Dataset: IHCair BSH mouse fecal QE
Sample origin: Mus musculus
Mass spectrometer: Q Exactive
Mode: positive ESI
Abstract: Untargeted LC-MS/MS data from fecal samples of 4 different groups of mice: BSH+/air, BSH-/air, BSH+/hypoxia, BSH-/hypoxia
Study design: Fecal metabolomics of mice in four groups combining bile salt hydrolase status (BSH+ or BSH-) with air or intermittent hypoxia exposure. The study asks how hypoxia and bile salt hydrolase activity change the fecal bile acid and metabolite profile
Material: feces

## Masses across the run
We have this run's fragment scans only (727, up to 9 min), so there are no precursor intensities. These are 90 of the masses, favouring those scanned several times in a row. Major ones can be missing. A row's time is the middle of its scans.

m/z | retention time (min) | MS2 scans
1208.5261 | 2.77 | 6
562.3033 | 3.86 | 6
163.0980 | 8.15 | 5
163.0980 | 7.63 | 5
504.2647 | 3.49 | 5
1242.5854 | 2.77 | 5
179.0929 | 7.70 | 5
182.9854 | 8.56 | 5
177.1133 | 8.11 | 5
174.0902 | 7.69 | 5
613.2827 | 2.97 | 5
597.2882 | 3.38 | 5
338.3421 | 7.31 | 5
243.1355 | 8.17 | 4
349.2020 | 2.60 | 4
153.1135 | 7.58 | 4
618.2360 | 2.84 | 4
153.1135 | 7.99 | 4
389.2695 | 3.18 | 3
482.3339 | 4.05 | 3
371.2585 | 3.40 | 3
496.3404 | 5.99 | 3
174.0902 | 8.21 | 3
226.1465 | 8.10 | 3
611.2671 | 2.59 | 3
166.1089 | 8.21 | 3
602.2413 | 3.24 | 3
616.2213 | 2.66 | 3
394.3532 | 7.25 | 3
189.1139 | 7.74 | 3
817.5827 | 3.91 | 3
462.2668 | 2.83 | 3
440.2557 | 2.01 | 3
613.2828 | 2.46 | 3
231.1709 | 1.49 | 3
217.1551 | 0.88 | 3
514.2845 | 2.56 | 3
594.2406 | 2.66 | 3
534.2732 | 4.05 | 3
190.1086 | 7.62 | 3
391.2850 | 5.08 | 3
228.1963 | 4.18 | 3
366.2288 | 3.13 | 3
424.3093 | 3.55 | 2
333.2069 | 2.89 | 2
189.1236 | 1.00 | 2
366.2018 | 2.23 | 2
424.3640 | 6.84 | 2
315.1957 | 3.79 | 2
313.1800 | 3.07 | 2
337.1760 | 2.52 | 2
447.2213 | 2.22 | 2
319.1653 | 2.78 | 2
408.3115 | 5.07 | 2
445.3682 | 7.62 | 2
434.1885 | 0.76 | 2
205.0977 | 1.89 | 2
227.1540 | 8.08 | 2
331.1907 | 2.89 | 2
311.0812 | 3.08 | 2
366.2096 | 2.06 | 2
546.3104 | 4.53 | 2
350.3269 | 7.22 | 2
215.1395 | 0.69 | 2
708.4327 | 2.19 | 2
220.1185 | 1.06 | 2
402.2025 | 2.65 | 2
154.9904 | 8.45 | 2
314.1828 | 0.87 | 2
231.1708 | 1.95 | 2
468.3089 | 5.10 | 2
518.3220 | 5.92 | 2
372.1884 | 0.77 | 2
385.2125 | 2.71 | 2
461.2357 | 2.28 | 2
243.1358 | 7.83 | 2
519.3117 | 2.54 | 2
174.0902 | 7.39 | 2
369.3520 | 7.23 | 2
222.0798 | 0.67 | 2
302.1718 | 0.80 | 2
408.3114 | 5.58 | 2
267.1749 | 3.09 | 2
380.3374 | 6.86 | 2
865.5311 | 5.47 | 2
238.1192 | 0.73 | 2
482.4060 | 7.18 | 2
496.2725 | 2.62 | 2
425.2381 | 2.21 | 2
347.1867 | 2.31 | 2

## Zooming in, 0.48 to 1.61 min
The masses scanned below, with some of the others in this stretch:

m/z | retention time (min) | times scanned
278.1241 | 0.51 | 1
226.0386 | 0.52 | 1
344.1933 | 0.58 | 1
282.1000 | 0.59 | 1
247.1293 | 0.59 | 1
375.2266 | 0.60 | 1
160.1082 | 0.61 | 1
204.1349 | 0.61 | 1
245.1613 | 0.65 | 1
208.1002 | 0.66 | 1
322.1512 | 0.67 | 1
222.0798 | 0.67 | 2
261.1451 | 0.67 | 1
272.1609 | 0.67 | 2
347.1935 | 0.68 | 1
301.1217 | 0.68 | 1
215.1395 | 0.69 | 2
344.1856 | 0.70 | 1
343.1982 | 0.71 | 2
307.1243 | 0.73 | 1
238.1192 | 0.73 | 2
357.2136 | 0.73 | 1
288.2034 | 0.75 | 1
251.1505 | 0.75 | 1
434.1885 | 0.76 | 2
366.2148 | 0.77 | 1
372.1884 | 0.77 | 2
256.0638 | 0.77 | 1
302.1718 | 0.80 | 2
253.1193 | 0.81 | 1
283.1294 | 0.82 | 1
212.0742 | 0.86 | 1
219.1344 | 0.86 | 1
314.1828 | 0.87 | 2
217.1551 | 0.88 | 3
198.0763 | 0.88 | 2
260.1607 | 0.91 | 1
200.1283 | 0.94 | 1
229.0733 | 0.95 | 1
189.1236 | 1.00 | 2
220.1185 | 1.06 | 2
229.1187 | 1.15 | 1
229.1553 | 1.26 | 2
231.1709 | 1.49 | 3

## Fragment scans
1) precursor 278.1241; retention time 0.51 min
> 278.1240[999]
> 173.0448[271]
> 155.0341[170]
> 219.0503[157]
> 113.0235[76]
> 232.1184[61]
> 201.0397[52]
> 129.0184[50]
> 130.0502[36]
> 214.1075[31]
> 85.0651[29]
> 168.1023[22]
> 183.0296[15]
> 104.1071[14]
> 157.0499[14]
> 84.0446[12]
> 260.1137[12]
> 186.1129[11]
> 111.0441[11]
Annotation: Tentatively C[N+](C)(C)CCOC(=O)CC(O)(CC(=O)O)C(=O)O (C11H20NO7, [M]+).
Structure candidates for C11H20NO7 [M]+, most likely first:
  C[N+](C)(C)CCOC(=O)CC(O)(CC(=O)O)C(=O)O 57%
  C[N+](C)(C)CCOC(=O)C(O)(CC(=O)O)CC(=O)O 12%
  C[N+](C)(C)CCOC(=O)CC(C(=O)O)C(O)C(=O)O 6%
  none of these 25%
Fragment ions:
  m/z 84.0446 C4H6NO+
  m/z 85.0651 C5H9O+
  m/z 104.1071 C5H14NO+
  m/z 111.0441 C6H7O2+
  m/z 113.0235 C5H5O3+
  m/z 129.0184 C5H5O4+
  m/z 130.0502 C5H8NO3+
  m/z 157.0499 C7H9O4+
  m/z 168.1023 C9H14NO2+
  m/z 173.0448 C7H9O5+
  m/z 183.0296 C8H7O5+
  m/z 186.1129 C9H16NO3+
  m/z 201.0397 C8H9O6+
  m/z 214.1075 C10H16NO4+
  m/z 219.0503 C8H11O7+
  m/z 232.1184 C10H18NO5+
  m/z 260.1137 C11H18NO6+
  m/z 278.1240 C11H20NO7+ precursor

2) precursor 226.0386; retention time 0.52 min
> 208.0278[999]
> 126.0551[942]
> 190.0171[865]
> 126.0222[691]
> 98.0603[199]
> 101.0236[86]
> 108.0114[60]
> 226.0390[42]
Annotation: Likely succinoyltaurine, O=C(O)CCC(=O)NCCS(=O)(=O)O (C6H11NO6S, [M+H]+).
Structure candidates for C6H11NO6S [M+H]+, most likely first:
  succinoyltaurine, O=C(O)CCC(=O)NCCS(=O)(=O)O 78%
  none of these 22%
Fragment ions:
  m/z 98.0603 C5H8NO+
  m/z 101.0236 C4H5O3+
  m/z 108.0114 C2H6NO2S+
  m/z 126.0222 C2H8NO3S+
  m/z 126.0551 C6H8NO2+
  m/z 190.0171 C6H8NO4S+
  m/z 208.0278 C6H10NO5S+
  m/z 226.0390 C6H12NO6S+ precursor

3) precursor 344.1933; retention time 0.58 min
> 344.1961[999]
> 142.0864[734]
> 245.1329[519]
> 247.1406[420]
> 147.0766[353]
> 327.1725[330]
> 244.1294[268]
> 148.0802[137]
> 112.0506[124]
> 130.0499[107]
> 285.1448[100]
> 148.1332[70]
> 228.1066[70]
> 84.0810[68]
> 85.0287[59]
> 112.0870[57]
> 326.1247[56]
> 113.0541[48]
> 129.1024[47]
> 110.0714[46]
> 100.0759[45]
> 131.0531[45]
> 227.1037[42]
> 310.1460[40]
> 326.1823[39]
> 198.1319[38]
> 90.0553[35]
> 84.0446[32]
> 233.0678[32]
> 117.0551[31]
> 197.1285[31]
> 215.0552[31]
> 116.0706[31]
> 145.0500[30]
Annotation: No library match. Formula: undetermined. By mass alone: 148.1332 C7H18NO2+, 147.0766 C5H11N2O3+, 142.0864 C7H12NO2+, 130.0499 C5H8NO3+, 129.1024 C6H13N2O+, 112.0870 C5H10N3+, 112.0506 C4H6N3O+, 110.0714 C5H8N3+, 100.0759 C5H10NO+, 85.0287 C4H5O2+, 84.0810 C5H10N+.

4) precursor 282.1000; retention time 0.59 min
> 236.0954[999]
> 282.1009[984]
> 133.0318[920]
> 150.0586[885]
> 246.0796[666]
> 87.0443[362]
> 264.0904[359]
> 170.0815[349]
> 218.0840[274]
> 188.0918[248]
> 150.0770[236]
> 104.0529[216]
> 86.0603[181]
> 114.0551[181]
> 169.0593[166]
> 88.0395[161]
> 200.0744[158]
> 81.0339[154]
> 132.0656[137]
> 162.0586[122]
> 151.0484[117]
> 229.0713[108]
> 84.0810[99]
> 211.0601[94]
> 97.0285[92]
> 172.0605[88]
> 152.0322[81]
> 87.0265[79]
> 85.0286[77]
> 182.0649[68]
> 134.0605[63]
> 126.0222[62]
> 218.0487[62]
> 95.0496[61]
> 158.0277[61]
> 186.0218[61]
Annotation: Ion formula probably C10H20NO6S+.
Fragment ions:
  m/z 81.0339 C5H5O+
  m/z 84.0810 C5H10N+
  m/z 85.0286 C4H5O2+
  m/z 86.0603 C4H8NO+
  m/z 87.0265 C4H7S+
  m/z 87.0443 C4H7O2+
  m/z 88.0395 C3H6NO2+
  m/z 95.0496 C6H7O+
  m/z 97.0285 C5H5O2+
  m/z 104.0529 C4H10NS+
  m/z 114.0551 C5H8NO2+
  m/z 126.0222 C2H8NO3S+
  m/z 132.0656 C5H10NO3+
  m/z 133.0318 C5H9O2S+
  m/z 134.0605 C8H8NO+
  m/z 150.0586 C5H12NO2S+
  m/z 150.0770 C5H12NO4+
  m/z 162.0586 C6H12NO2S+
  m/z 170.0815 C8H12NO3+
  m/z 172.0605 C7H10NO4+
  m/z 186.0218 C7H8NO3S+
  m/z 188.0918 C8H14NO4+
  m/z 200.0744 C9H14NO2S+
  m/z 218.0487 C8H12NO4S+
  m/z 218.0840 C9H16NO3S+
  m/z 236.0954 C9H18NO4S+
  m/z 246.0796 C10H16NO4S+
  m/z 264.0904 C10H18NO5S+
  m/z 282.1009 C10H20NO6S+ precursor

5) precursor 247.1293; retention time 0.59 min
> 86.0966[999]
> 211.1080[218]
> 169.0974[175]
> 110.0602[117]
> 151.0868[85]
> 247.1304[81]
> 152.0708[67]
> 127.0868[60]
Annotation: Likely formula C10H18N2O5 ([M+H]+, ion C10H19N2O5+). A better scan would help confirm this.
Structure candidates for C10H18N2O5 [M+H]+, most likely first:
  2,4-diacetamido-2,4,6-trideoxy-altrose, CC(=O)NC1C(C)OC(O)C(NC(C)=O)C1O 40%
  CC(=O)NC1C(O)OC(C)C(O)C1NC(C)=O 14%
  CC(=O)NC(C(O)O)C1OC(C)C1NC(C)=O 7%
  CC(=O)NC1(NC(C)=O)C(O)CC(O)OC1C 3%
  none of these 36%
Fragment ions:
  m/z 86.0966 C5H12N+
  m/z 110.0602 C6H8NO+
  m/z 127.0868 C6H11N2O+
  m/z 151.0868 C8H11N2O+
  m/z 152.0708 C8H10NO2+
  m/z 169.0974 C8H13N2O2+
  m/z 211.1080 C10H15N2O3+
  m/z 247.1304 C10H19N2O5+ precursor

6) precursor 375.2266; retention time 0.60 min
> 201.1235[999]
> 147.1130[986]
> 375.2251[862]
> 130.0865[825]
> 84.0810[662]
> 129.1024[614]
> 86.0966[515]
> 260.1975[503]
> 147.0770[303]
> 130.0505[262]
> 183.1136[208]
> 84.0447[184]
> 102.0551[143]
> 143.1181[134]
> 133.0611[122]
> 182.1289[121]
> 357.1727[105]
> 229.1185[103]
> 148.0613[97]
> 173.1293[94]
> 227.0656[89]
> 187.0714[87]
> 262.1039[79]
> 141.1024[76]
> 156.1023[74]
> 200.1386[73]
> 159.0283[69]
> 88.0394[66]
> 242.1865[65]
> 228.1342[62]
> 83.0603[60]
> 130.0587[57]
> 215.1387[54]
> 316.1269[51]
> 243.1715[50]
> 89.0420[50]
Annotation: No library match. Tentative formulas, best first: C21H31N2O4+, score 0.08. By mass alone: 156.1023 C8H14NO2+, 147.1130 C6H15N2O2+, 143.1181 C7H15N2O+, 141.1024 C7H13N2O+, 130.0865 C6H12NO2+, 130.0505 C5H8NO3+, 129.1024 C6H13N2O+, 102.0551 C4H8NO2+, 88.0394 C3H6NO2+, 86.0966 C5H12N+, 84.0810 C5H10N+, 84.0447 C4H6NO+, 83.0603 C4H7N2+. Possible markers: 86.0966 (leucine or isoleucine immonium), 84.0810 (lysine or pipecolate immonium), 84.0447 (glutamate or glutamine fragment).

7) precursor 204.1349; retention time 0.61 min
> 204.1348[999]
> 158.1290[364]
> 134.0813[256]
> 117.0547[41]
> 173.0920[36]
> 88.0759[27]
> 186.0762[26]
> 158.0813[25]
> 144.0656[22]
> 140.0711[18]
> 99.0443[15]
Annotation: Likely formula C8H17N3O3 ([M+H]+, ion C8H18N3O3+).
Structure candidates for C8H17N3O3 [M+H]+, most likely first:
  CN=C(NC)NCCCC(O)C(=O)O (in silico) 20%
  none of these 80%
Fragment ions:
  m/z 88.0759 C4H10NO+
  m/z 99.0443 C5H7O2+
  m/z 117.0547 C5H9O3+
  m/z 134.0813 C5H12NO3+
  m/z 140.0711 C7H10NO2+
  m/z 144.0656 C6H10NO3+
  m/z 158.0813 C7H12NO3+
  m/z 158.1290 C7H16N3O+
  m/z 173.0920 C7H13N2O3+
  m/z 204.1348 C8H18N3O3+ precursor

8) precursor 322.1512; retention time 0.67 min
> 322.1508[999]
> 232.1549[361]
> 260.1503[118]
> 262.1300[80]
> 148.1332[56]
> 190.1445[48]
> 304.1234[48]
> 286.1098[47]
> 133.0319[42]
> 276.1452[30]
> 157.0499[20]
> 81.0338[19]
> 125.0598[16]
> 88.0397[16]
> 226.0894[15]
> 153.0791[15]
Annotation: Ion formula probably C13H24NO8+.
Structure candidates for C13H23NO8 [M+H]+, most likely first:
  CN(C)CCCOCCOC(=O)CC(O)(CC(=O)O)C(=O)O (in silico) 14%
  none of these 86%
Fragment ions:
  m/z 81.0338 C5H5O+
  m/z 88.0397 C3H6NO2+
  m/z 125.0598 C7H9O2+
  m/z 148.1332 C7H18NO2+
  m/z 157.0499 C7H9O4+
  m/z 190.1445 C9H20NO3+
  m/z 232.1549 C11H22NO4+
  m/z 260.1503 C12H22NO5+
  m/z 262.1300 C11H20NO6+
  m/z 276.1452 C12H22NO6+
  m/z 322.1508 C13H24NO8+ precursor

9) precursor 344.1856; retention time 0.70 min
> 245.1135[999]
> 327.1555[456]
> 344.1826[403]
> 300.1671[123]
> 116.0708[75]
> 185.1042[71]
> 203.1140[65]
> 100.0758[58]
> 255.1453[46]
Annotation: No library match. Formula: undetermined. By mass alone: 116.0708 C5H10NO2+, 100.0758 C5H10NO+.

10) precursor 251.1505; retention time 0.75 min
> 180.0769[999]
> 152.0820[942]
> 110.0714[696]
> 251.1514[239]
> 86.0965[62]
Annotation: Likely formula C12H18N4O2 ([M+H]+, ion C12H19N4O2+).
Structure candidates, most likely first:
  CC(=O)NC(Cc1cnc[nH]1)C(=O)N1CCCC1 as [M+H]+ (in silico) 14%
  CC(C)C(N)CC(=O)NC(Cc1cnc[nH]1)C(=O)O as [M+H-H2O]+ 4%
  2-(3-aminohexanoylamino)-3-(1H-imidazol-5-yl)propanoic acid, CCCC(N)CC(=O)NC(Cc1cnc[nH]1)C(=O)O as [M+H-H2O]+ 4%
  none of these 78%
Fragment ions:
  m/z 86.0965 C5H12N+
  m/z 110.0714 C5H8N3+
  m/z 152.0820 C7H10N3O+
  m/z 180.0769 C8H10N3O2+
  m/z 251.1514 C12H19N4O2+ precursor

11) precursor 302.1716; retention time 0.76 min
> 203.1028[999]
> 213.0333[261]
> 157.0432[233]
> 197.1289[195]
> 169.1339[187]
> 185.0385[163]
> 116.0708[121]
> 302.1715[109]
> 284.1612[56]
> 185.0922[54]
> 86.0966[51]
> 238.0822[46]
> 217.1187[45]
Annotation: Likely formula C13H23N3O5 ([M+H]+, ion C13H24N3O5+).
Structure candidates for C13H23N3O5 [M+H]+, most likely first:
  Val-Pro-Ser, CC(C)C(N)C(=O)N1CCCC1C(=O)NC(CO)C(=O)O 34%
  Val-Ser-Pro, CC(C)C(N)C(=O)NC(CO)C(=O)N1CCCC1C(=O)O 21%
  none of these 45%
Fragment ions:
  m/z 86.0966 C5H12N+
  m/z 116.0708 C5H10NO2+
  m/z 169.1339 C9H17N2O+
  m/z 185.0922 C8H13N2O3+
  m/z 197.1289 C10H17N2O2+
  m/z 203.1028 C8H15N2O4+
  m/z 217.1187 C9H17N2O4+
  m/z 284.1612 C13H22N3O4+
  m/z 302.1715 C13H24N3O5+ precursor

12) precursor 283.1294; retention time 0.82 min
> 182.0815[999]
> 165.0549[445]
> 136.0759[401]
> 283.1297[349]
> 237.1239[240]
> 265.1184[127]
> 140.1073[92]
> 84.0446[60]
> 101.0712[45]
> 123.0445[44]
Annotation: [M+H]+ of C13H18N2O5; a weak lead is Thr-Tyr, CC(O)C(N)C(=O)NC(Cc1ccc(O)cc1)C(=O)O or something close to it. Class: Carboxylic acids and derivatives.
Fragment ions:
  m/z 84.0446 C4H6NO+
  m/z 101.0712 C4H9N2O+
  m/z 123.0445 C7H7O2+
  m/z 136.0759 C8H10NO+
  m/z 140.1073 C8H14NO+
  m/z 165.0549 C9H9O3+
  m/z 182.0815 C9H12NO3+
  m/z 237.1239 C12H17N2O3+
  m/z 265.1184 C13H17N2O4+
  m/z 283.1297 C13H19N2O5+ precursor

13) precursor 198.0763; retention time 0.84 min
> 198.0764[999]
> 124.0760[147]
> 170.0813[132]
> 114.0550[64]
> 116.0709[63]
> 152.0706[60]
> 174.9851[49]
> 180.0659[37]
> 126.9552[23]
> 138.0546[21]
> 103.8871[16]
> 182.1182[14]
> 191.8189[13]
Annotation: Likely Succinyl-L-proline, O=C(O)CCC(=O)N1CCCC1C(=O)O (C9H13NO5, [M+H-H2O]+).
Structure candidates for C9H13NO5 [M+H-H2O]+, most likely first:
  Succinyl-L-proline, O=C(O)CCC(=O)N1CCCC1C(=O)O 80%
  none of these 20%
Fragment ions:
  m/z 114.0550 C5H8NO2+
  m/z 116.0709 C5H10NO2+
  m/z 124.0760 C7H10NO+
  m/z 138.0546 C7H8NO2+
  m/z 152.0706 C8H10NO2+
  m/z 170.0813 C8H12NO3+
  m/z 180.0659 C9H10NO3+
  m/z 198.0764 C9H12NO4+ precursor

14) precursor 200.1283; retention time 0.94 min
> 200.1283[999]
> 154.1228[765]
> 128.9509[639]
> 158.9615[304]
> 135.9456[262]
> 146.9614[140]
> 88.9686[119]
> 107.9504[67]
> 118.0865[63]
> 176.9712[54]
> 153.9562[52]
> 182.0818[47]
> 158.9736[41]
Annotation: Ion formula C10H18NO3+; adduct and structure open.

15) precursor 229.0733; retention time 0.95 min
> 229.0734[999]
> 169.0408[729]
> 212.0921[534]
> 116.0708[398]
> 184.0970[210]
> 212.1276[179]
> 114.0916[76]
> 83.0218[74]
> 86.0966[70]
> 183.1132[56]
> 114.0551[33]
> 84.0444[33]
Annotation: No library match. Formula: undetermined. By mass alone: 116.0708 C5H10NO2+, 114.0916 C6H12NO+, 86.0966 C5H12N+.

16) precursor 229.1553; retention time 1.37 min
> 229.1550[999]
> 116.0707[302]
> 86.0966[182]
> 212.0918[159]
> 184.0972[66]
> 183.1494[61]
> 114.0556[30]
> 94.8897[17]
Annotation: [M+H]+ of C11H20N2O3; a weak lead is H-Ile-Pro-OH, CCC(C)C(N)C(=O)N1CCCC1C(=O)O or something close to it. Class: Carboxylic acids and derivatives.
Fragment ions:
  m/z 86.0966 C5H12N+
  m/z 114.0556 C5H8NO2+
  m/z 116.0707 C5H10NO2+
  m/z 183.1494 C10H19N2O+
  m/z 184.0972 C9H14NO3+
  m/z 229.1550 C11H21N2O3+ precursor

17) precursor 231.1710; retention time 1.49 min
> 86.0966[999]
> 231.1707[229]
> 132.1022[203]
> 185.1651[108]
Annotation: [M+H]+ of C11H22N2O3; a weak lead is H-Ile-Val-OH, CCC(C)C(N)C(=O)NC(C(=O)O)C(C)C or something close to it. Class: Carboxylic acids and derivatives.
Fragment ions:
  m/z 86.0966 C5H12N+
  m/z 132.1022 C6H14NO2+
  m/z 185.1651 C10H21N2O+
  m/z 231.1707 C11H23N2O3+ precursor

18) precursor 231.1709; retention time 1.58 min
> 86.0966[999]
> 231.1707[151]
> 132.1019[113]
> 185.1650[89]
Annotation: [M+H]+ of C11H22N2O3; a weak lead is H-Ile-Val-OH, CCC(C)C(N)C(=O)NC(C(=O)O)C(C)C or something close to it. Class: Carboxylic acids and derivatives.
Fragment ions:
  m/z 86.0966 C5H12N+
  m/z 132.1019 C6H14NO2+
  m/z 185.1650 C10H21N2O+
  m/z 231.1707 C11H23N2O3+ precursor

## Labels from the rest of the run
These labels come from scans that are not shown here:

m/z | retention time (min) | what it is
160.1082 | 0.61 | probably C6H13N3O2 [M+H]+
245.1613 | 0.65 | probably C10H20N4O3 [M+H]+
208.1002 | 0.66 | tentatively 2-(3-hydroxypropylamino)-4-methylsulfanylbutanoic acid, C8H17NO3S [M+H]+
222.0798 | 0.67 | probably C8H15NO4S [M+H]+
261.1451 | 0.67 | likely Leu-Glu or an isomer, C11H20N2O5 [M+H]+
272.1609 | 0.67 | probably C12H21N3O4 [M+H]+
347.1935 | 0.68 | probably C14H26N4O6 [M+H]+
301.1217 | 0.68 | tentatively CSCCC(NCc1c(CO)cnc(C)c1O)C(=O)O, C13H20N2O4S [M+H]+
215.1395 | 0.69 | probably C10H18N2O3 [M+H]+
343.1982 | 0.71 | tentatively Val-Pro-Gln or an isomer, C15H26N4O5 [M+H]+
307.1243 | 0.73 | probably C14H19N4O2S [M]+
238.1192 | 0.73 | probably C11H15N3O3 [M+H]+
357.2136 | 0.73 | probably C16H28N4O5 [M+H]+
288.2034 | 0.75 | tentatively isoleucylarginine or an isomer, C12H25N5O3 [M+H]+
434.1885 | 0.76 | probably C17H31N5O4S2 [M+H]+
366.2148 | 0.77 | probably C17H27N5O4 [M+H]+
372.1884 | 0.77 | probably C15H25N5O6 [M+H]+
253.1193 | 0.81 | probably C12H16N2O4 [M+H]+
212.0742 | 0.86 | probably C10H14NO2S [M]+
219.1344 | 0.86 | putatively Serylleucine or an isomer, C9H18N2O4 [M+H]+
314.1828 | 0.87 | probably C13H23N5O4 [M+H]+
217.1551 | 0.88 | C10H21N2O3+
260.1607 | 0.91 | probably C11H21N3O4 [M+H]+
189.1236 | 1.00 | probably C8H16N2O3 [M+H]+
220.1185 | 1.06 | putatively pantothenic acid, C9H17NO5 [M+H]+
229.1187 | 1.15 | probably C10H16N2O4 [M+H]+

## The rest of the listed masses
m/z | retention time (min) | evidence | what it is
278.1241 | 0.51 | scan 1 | tentatively C[N+](C)(C)CCOC(=O)CC(O)(CC(=O)O)C(=O)O, C11H20NO7 [M]+
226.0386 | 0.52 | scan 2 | likely succinoyltaurine, C6H11NO6S [M+H]+
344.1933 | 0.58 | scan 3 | no label
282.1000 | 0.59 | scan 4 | tentatively C10H20NO6S+
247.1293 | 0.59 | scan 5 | probably C10H18N2O5 [M+H]+
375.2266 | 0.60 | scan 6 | no label
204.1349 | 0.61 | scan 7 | probably C8H17N3O3 [M+H]+
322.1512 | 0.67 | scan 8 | tentatively C13H24NO8+
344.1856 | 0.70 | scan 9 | no label
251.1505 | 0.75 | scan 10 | probably C12H18N4O2 [M+H]+
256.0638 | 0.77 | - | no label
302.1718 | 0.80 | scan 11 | probably C13H23N3O5 [M+H]+
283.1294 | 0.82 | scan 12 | tentatively Thr-Tyr or an isomer, C13H18N2O5 [M+H]+
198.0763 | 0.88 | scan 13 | likely Succinyl-L-proline, C9H13NO5 [M+H-H2O]+
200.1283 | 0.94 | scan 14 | probably C10H18NO3+
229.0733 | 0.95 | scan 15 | no label
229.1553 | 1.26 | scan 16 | tentatively H-Ile-Pro-OH or an isomer, C11H20N2O3 [M+H]+
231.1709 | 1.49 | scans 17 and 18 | tentatively H-Ile-Val-OH or an isomer, C11H22N2O3 [M+H]+